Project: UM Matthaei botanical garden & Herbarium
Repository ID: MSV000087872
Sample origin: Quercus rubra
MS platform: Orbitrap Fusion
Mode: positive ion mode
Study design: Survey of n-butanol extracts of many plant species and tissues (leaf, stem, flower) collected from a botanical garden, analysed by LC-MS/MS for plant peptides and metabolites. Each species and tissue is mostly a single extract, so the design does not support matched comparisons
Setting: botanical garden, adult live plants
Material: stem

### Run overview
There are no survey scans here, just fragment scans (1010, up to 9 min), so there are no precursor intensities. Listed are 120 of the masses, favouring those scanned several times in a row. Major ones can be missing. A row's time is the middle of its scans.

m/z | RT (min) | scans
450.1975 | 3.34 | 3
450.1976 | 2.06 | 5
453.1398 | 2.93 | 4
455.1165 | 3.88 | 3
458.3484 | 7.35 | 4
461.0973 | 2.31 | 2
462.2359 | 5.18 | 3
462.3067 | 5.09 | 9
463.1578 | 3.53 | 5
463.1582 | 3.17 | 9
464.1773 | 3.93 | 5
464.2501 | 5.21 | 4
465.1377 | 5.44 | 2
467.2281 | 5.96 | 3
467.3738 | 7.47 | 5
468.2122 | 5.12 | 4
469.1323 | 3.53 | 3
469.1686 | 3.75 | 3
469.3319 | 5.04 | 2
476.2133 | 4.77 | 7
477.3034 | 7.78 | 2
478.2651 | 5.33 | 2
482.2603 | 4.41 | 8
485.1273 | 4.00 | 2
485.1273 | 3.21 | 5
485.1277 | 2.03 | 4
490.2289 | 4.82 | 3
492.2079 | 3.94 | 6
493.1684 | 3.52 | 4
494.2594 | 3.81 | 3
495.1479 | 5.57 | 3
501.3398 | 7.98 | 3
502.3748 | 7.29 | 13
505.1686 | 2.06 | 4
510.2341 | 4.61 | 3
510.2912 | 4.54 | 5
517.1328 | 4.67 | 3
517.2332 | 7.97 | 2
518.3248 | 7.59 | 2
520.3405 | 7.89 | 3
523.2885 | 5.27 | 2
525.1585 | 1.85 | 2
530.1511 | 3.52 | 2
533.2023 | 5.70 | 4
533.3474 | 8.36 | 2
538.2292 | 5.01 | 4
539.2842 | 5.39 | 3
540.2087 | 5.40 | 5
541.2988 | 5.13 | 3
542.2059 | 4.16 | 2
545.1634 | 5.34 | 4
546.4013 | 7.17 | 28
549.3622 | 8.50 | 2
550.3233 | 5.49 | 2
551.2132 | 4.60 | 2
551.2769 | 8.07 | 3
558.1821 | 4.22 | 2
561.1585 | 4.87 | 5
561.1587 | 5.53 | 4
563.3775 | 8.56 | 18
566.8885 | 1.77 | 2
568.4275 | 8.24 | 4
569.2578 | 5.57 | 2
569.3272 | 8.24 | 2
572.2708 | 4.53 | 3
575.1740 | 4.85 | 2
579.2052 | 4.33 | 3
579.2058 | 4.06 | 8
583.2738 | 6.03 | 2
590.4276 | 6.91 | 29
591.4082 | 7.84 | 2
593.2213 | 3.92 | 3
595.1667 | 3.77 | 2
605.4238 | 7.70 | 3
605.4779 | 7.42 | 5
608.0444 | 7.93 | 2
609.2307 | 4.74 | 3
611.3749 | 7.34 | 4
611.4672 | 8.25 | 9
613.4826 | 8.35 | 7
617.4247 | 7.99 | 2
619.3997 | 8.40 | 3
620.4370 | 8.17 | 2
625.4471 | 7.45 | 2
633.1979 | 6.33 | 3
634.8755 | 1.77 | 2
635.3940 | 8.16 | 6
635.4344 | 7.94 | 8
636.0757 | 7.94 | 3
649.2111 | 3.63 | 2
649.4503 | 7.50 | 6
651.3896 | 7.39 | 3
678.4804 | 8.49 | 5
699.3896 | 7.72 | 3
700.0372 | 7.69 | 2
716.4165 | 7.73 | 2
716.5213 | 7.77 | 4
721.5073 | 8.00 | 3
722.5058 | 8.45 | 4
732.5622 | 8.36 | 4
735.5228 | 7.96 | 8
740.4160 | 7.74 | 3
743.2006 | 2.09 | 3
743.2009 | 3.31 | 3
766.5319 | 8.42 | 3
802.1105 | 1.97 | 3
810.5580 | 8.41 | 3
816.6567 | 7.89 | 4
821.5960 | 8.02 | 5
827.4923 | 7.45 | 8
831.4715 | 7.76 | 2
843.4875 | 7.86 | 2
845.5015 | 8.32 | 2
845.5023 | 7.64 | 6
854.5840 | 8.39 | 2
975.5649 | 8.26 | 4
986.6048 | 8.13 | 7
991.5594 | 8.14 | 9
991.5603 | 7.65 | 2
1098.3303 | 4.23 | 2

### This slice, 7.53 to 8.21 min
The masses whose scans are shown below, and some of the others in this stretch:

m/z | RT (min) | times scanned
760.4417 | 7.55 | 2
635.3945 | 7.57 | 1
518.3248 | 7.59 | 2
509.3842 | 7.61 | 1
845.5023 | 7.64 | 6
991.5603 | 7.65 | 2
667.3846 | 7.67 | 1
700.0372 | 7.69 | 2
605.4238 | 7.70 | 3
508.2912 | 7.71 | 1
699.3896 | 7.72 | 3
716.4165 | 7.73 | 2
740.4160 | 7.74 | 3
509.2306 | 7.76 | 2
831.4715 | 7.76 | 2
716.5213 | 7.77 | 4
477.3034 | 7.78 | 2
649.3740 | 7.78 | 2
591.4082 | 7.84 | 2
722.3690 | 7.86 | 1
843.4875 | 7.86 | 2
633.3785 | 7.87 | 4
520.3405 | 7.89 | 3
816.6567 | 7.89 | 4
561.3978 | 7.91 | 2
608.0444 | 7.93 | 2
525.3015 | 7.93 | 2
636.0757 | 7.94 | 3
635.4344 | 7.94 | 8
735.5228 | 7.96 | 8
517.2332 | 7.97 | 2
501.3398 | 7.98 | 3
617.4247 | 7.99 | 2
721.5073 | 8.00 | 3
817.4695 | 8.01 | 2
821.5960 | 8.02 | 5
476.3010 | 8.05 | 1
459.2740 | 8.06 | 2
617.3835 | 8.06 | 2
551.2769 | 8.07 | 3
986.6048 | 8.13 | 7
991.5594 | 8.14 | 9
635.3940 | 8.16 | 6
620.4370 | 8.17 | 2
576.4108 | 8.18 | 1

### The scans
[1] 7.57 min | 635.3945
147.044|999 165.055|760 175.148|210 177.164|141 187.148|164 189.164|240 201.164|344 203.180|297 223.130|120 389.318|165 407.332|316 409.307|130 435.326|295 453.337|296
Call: Ion C39H55O7+, likely [M+H]+ of C39H54O7; structure open. (p = 0.96).
Peak assignments:
  m/z 147.044 C9H7O2+
  m/z 165.055 C9H9O3+
  m/z 175.148 C13H19+
  m/z 177.164 C13H21+
  m/z 187.148 C14H19+
  m/z 189.164 C14H21+
  m/z 201.164 C15H21+
  m/z 203.180 C15H23+
  m/z 407.332 C29H43O+
  m/z 435.326 C30H43O2+
  m/z 453.337 C30H45O3+ (C9H10O4 lost)

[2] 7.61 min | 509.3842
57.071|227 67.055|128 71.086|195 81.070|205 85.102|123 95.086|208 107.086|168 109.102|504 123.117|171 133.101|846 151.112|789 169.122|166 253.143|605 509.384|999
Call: Ion C30H53O6+, likely [M+H]+ of C30H52O6; structure open. (p = 0.81).
Peak assignments:
  m/z 57.071 C4H9+
  m/z 67.055 C5H7+
  m/z 71.086 C5H11+
  m/z 81.070 C6H9+
  m/z 85.102 C6H13+
  m/z 95.086 C7H11+
  m/z 107.086 C8H11+
  m/z 109.102 C8H13+
  m/z 123.117 C9H15+
  m/z 133.101 C10H13+
  m/z 151.112 C10H15O+
  m/z 169.122 C10H17O2+
  m/z 253.143 C14H21O4+
  m/z 509.384 precursor

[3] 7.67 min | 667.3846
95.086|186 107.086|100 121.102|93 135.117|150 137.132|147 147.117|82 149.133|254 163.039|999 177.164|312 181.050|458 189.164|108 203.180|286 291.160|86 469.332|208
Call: Formula candidates: C39H55O9+ 0.71. Top candidate: [M+H]+ of C39H54O9. Assuming C39H55O9+: fragment formulas: 469.332 C30H45O4+, 291.160 C17H23O4+, 203.180 C15H23+, 189.164 C14H21+, 181.050 C9H9O4+, 177.164 C13H21+, 163.039 C9H7O3+, 149.133 C11H17+, 147.117 C11H15+, 137.132 C10H17+, 135.117 C10H15+, 121.102 C9H13+, 107.086 C8H11+, 95.086 C7H11+.

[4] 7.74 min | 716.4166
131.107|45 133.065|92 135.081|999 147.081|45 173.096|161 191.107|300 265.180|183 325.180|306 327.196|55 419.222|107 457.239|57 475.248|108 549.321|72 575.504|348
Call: Tentatively CCCCOCC(O)COc1ccc(C(C)(C)c2ccc(OCC(O)COc3ccc(C(C)(C)c4ccc(OCC5CO5)cc4)cc3)cc2)cc1 or a related isomer (C43H54O8, [M+NH4]+). (p = 0.51). Class: Benzene and substituted derivatives.
Candidates for C43H54O8 [M+NH4]+, with the chance of each:
  CCCCOCC(O)COc1ccc(C(C)(C)c2ccc(OCC(O)COc3ccc(C(C)(C)c4ccc(OCC5CO5)cc4)cc3)cc2)cc1: 0.37
  CC(C)COCC(O)COc1ccc(C(C)(C)c2ccc(OCC(O)COc3ccc(C(C)(C)c4ccc(OCC5CO5)cc4)cc3)cc2)cc1: 0.15
  something else: 0.48
Peak assignments:
  m/z 131.107 C7H15O2+
  m/z 133.065 C9H9O+
  m/z 135.081 C9H11O+
  m/z 147.081 C10H11O+
  m/z 173.096 C12H13O+
  m/z 191.107 C12H15O2+
  m/z 265.180 C16H25O3+
  m/z 325.180 C21H25O3+
  m/z 327.196 C21H27O3+
  m/z 419.222 C27H31O4+
  m/z 457.239 C30H33O4+
  m/z 475.248 C30H35O5+
  m/z 549.321 C34H45O6+ (C9H13NO2 lost)

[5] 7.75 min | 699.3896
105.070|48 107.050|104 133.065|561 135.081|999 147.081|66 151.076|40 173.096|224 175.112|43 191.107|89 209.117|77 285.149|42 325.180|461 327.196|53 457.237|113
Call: Comes out with scan 4, and the two masses fit one molecule, C43H54O8, as [M+NH4]+ there and [M+H]+ here. Tentatively CCCCOCC(O)COc1ccc(C(C)(C)c2ccc(OCC(O)COc3ccc(C(C)(C)c4ccc(OCC5CO5)cc4)cc3)cc2)cc1 or a related isomer (C43H54O8, [M+H]+). (p = 0.52). Class: Benzene and substituted derivatives.
Candidates for C43H54O8 [M+H]+, with the chance of each:
  CCCCOCC(O)COc1ccc(C(C)(C)c2ccc(OCC(O)COc3ccc(C(C)(C)c4ccc(OCC5CO5)cc4)cc3)cc2)cc1: 0.40
  CC(C)COCC(O)COc1ccc(C(C)(C)c2ccc(OCC(O)COc3ccc(C(C)(C)c4ccc(OCC5CO5)cc4)cc3)cc2)cc1: 0.12
  something else: 0.48
Peak assignments:
  m/z 105.070 C8H9+
  m/z 107.050 C7H7O+
  m/z 133.065 C9H9O+
  m/z 135.081 C9H11O+
  m/z 147.081 C10H11O+
  m/z 173.096 C12H13O+
  m/z 175.112 C12H15O+
  m/z 191.107 C12H15O2+
  m/z 209.117 C12H17O3+
  m/z 285.149 C18H21O3+
  m/z 325.180 C21H25O3+
  m/z 327.196 C21H27O3+
  m/z 457.237 C30H33O4+

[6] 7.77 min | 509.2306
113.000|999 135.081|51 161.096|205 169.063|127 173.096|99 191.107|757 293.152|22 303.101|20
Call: Tentative composition C26H38O8P+. (p = 0.57).
Peak assignments:
  m/z 113.000 CH6O4P+
  m/z 135.081 C9H11O+
  m/z 161.096 C11H13O+
  m/z 169.063 C5H14O4P+
  m/z 173.096 C12H13O+
  m/z 191.107 C12H15O2+

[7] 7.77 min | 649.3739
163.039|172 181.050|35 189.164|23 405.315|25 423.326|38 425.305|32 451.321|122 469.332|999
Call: Ion C39H53O8+, likely [M+H]+ of C39H52O8; structure open. (p = 0.94).
Peak assignments:
  m/z 163.039 C9H7O3+
  m/z 451.321 C30H43O3+ (C9H10O5 lost)
  m/z 469.332 C30H45O4+ (C9H8O4 lost)

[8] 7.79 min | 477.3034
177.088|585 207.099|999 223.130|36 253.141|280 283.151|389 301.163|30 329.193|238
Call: Unassigned.

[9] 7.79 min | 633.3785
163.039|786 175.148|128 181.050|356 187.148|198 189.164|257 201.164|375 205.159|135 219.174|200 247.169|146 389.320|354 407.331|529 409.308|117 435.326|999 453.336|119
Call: Ion C39H53O7+, likely [M+H]+ of C39H52O7; structure open. (p = 0.89). Class: Prenol lipids. This scan alone may not settle the call.
Peak assignments:
  m/z 163.039 C9H7O3+
  m/z 175.148 C13H19+
  m/z 181.050 C9H9O4+
  m/z 187.148 C14H19+
  m/z 189.164 C14H21+
  m/z 201.164 C15H21+
  m/z 205.159 C14H21O+
  m/z 219.174 C15H23O+
  m/z 247.169 C16H23O2+
  m/z 389.320 C29H41+
  m/z 407.331 C29H43O+
  m/z 435.326 C30H43O2+ (C9H10O5 lost)
  m/z 453.336 C30H45O3+ (C9H8O4 lost)

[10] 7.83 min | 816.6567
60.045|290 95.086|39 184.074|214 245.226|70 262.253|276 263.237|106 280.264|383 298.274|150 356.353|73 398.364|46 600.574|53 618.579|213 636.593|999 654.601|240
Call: Tentatively the lipid HexCer 40:1;O4 (C46H89NO10, [M+H]+). (p = 0.66).
Peak assignments:
  m/z 60.045 C2H6NO+
  m/z 245.226 C18H29+
  m/z 262.253 C18H32N+
  m/z 263.237 C18H31O+
  m/z 280.264 C18H34NO+
  m/z 298.274 C18H36NO2+
  m/z 356.353 C22H46NO2+
  m/z 398.364 C24H48NO3+
  m/z 636.593 C40H78NO4+ (C6H12O6 lost)
  m/z 654.601 C40H80NO5+ (C6H10O5 lost)

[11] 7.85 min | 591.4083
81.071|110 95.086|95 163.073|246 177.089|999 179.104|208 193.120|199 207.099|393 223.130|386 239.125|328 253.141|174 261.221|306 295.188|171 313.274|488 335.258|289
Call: Low-mass fragments fit 95.086 C7H11+, 81.071 C6H9+.

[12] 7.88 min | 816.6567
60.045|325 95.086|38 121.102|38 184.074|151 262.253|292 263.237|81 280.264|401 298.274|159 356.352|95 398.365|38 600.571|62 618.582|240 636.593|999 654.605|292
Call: Tentatively the lipid HexCer 40:1;O4 (C46H89NO10, [M+H]+). (p = 0.66).
Peak assignments:
  m/z 60.045 C2H6NO+
  m/z 262.253 C18H32N+
  m/z 263.237 C18H31O+
  m/z 280.264 C18H34NO+
  m/z 298.274 C18H36NO2+
  m/z 356.352 C22H46NO2+
  m/z 618.582 C40H76NO3+ (C6H14O7 lost)
  m/z 636.593 C40H78NO4+ (C6H12O6 lost)
  m/z 654.605 C40H80NO5+ (C6H10O5 lost)

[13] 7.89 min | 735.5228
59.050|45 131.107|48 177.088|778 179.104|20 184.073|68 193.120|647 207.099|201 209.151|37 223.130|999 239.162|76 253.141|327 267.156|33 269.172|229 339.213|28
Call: Ion C37H76NaO12+, likely [M+Na]+ of C37H76O12; structure open. This ion alone may not settle the call. (p = 0.78).
Peak assignments:
  m/z 59.050 C3H7O+
  m/z 131.107 C7H15O2+
  m/z 239.162 C12H24NaO3+
  m/z 269.172 C13H26NaO4+

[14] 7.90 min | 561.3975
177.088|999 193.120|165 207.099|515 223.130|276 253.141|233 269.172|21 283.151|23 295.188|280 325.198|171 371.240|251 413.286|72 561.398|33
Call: Ion C28H58NaO9+, likely [M+Na]+ of C28H58O9; structure open. (p = 0.85). Class: Organooxygen compounds. This ion alone may not settle the call.
Peak assignments:
  m/z 371.240 C18H36NaO6+ (C10H22O3 lost)
  m/z 413.286 C21H42NaO6+ (C7H16O3 lost)
  m/z 561.398 precursor

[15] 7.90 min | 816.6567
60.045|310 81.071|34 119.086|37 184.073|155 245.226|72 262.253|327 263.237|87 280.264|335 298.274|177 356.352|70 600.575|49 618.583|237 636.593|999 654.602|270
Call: Tentatively the lipid HexCer 40:1;O4 (C46H89NO10, [M+H]+). (p = 0.67).
Peak assignments:
  m/z 60.045 C2H6NO+
  m/z 245.226 C18H29+
  m/z 262.253 C18H32N+
  m/z 263.237 C18H31O+
  m/z 280.264 C18H34NO+
  m/z 298.274 C18H36NO2+
  m/z 356.352 C22H46NO2+
  m/z 618.583 C40H76NO3+ (C6H14O7 lost)
  m/z 636.593 C40H78NO4+ (C6H12O6 lost)
  m/z 654.602 C40H80NO5+ (C6H10O5 lost)

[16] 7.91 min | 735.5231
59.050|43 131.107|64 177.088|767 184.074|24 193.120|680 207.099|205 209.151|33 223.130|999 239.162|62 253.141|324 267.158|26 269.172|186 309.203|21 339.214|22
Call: Ion C37H76NaO12+, likely [M+Na]+ of C37H76O12; structure open. This ion alone may not settle the call. (p = 0.75).
Peak assignments:
  m/z 59.050 C3H7O+
  m/z 131.107 C7H15O2+
  m/z 239.162 C12H24NaO3+
  m/z 269.172 C13H26NaO4+

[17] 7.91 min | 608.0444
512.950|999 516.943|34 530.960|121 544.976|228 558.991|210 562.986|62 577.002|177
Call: Reads as inorganic or metal-containing ion. (p = 0.80)

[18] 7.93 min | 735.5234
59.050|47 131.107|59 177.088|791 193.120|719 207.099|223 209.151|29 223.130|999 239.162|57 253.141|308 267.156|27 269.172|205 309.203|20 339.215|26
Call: Tentative composition C37H76NaO12+. This ion alone may not settle the call. (p = 0.68).
Peak assignments:
  m/z 59.050 C3H7O+
  m/z 131.107 C7H15O2+
  m/z 239.162 C12H24NaO3+
  m/z 269.172 C13H26NaO4+

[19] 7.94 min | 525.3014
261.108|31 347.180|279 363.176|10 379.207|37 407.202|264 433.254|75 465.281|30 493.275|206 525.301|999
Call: Formula candidates: C23H45N2O11+ 0.32; C35H41O4+ 0.14. Precursor loses CH4O to 493.275, C2H4O2 to 465.281.

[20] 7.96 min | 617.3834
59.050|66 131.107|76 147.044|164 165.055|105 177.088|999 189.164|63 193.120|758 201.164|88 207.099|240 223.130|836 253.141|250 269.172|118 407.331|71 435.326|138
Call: Tentative composition C39H53O6+. This ion alone may not settle the call. Much of the strong signal is not assigned to this ion.

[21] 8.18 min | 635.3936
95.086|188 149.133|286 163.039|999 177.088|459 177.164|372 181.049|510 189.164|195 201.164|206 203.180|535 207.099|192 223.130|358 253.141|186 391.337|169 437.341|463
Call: Ion C39H55O7+, likely [M+H]+ of C39H54O7; structure open. (p = 0.96).
Peak assignments:
  m/z 95.086 C7H11+
  m/z 149.133 C11H17+
  m/z 163.039 C9H7O3+
  m/z 177.164 C13H21+
  m/z 181.049 C9H9O4+
  m/z 189.164 C14H21+
  m/z 201.164 C15H21+
  m/z 203.180 C15H23+
  m/z 391.337 C29H43+
  m/z 437.341 C30H45O2+ (C9H10O5 lost)

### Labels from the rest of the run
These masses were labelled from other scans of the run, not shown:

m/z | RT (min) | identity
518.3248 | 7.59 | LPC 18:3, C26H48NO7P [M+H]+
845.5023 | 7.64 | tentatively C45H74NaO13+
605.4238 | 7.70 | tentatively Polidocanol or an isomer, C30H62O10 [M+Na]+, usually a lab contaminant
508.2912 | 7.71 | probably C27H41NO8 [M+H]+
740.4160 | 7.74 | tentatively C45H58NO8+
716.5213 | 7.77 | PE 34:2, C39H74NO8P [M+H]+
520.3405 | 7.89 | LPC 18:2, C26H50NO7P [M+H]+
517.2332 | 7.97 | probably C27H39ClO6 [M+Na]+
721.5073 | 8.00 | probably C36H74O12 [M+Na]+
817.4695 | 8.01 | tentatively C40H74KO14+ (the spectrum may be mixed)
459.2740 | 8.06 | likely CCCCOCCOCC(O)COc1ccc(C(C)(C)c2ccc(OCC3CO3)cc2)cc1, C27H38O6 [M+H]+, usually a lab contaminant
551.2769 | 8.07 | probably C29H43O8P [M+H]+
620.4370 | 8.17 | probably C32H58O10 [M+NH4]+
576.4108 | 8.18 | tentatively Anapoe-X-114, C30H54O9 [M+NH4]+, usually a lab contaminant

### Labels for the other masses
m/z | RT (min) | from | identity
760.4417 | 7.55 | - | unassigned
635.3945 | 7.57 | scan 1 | probably C39H54O7 [M+H]+
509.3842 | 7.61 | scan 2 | probably C30H52O6 [M+H]+
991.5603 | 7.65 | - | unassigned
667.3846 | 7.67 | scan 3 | unassigned
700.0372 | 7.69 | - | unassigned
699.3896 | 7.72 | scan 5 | tentatively CCCCOCC(O)COc1ccc(C(C)(C)c2ccc(OCC(O)COc3ccc(C(C)(C)c4ccc(OCC5CO5)cc4)cc3)cc2)cc1 or an isomer, C43H54O8 [M+H]+
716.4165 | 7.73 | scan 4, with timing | probably [M+NH4]+ of the molecule that gives 699.3896 (C43H54O8)
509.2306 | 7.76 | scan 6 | tentatively C26H38O8P+
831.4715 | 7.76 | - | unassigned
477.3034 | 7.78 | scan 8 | unassigned
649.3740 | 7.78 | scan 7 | probably C39H52O8 [M+H]+
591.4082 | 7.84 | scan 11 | unassigned
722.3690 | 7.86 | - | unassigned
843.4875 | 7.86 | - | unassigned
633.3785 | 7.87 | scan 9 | probably C39H52O7 [M+H]+
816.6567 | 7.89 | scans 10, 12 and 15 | tentatively HexCer 40:1;O4, C46H89NO10 [M+H]+
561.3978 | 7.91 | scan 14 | probably C28H58O9 [M+Na]+
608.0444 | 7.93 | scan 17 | probably an inorganic or metal-containing ion
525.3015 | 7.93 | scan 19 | unassigned
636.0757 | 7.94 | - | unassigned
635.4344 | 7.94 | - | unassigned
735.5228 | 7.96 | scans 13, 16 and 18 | probably C37H76O12 [M+Na]+
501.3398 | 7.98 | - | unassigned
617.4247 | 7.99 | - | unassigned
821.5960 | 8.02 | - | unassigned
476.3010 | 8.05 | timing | probably [M+NH4]+ of the molecule that gives 459.2740 (C27H38O6), usually a lab contaminant
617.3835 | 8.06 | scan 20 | tentatively C39H53O6+ (the spectrum may be mixed)
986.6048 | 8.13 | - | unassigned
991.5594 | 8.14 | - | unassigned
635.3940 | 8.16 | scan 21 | probably C39H54O7 [M+H]+

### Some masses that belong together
- At 7.72 min, 2 masses probably come from one molecule, tentatively CCCCOCC(O)COc1ccc(C(C)(C)c2ccc(OCC(O)COc3ccc(C(C)(C)c4ccc(OCC5CO5)cc4)cc3)cc2)cc1 or an isomer (C43H54O8): 699.3896 [M+H]+ and 716.4165 [M+NH4]+.
- At 8.06 min, 2 masses probably come from one molecule, likely CCCCOCCOCC(O)COc1ccc(C(C)(C)c2ccc(OCC3CO3)cc2)cc1 (C27H38O6), usually a lab contaminant: 459.2740 [M+H]+ and 476.3010 [M+NH4]+.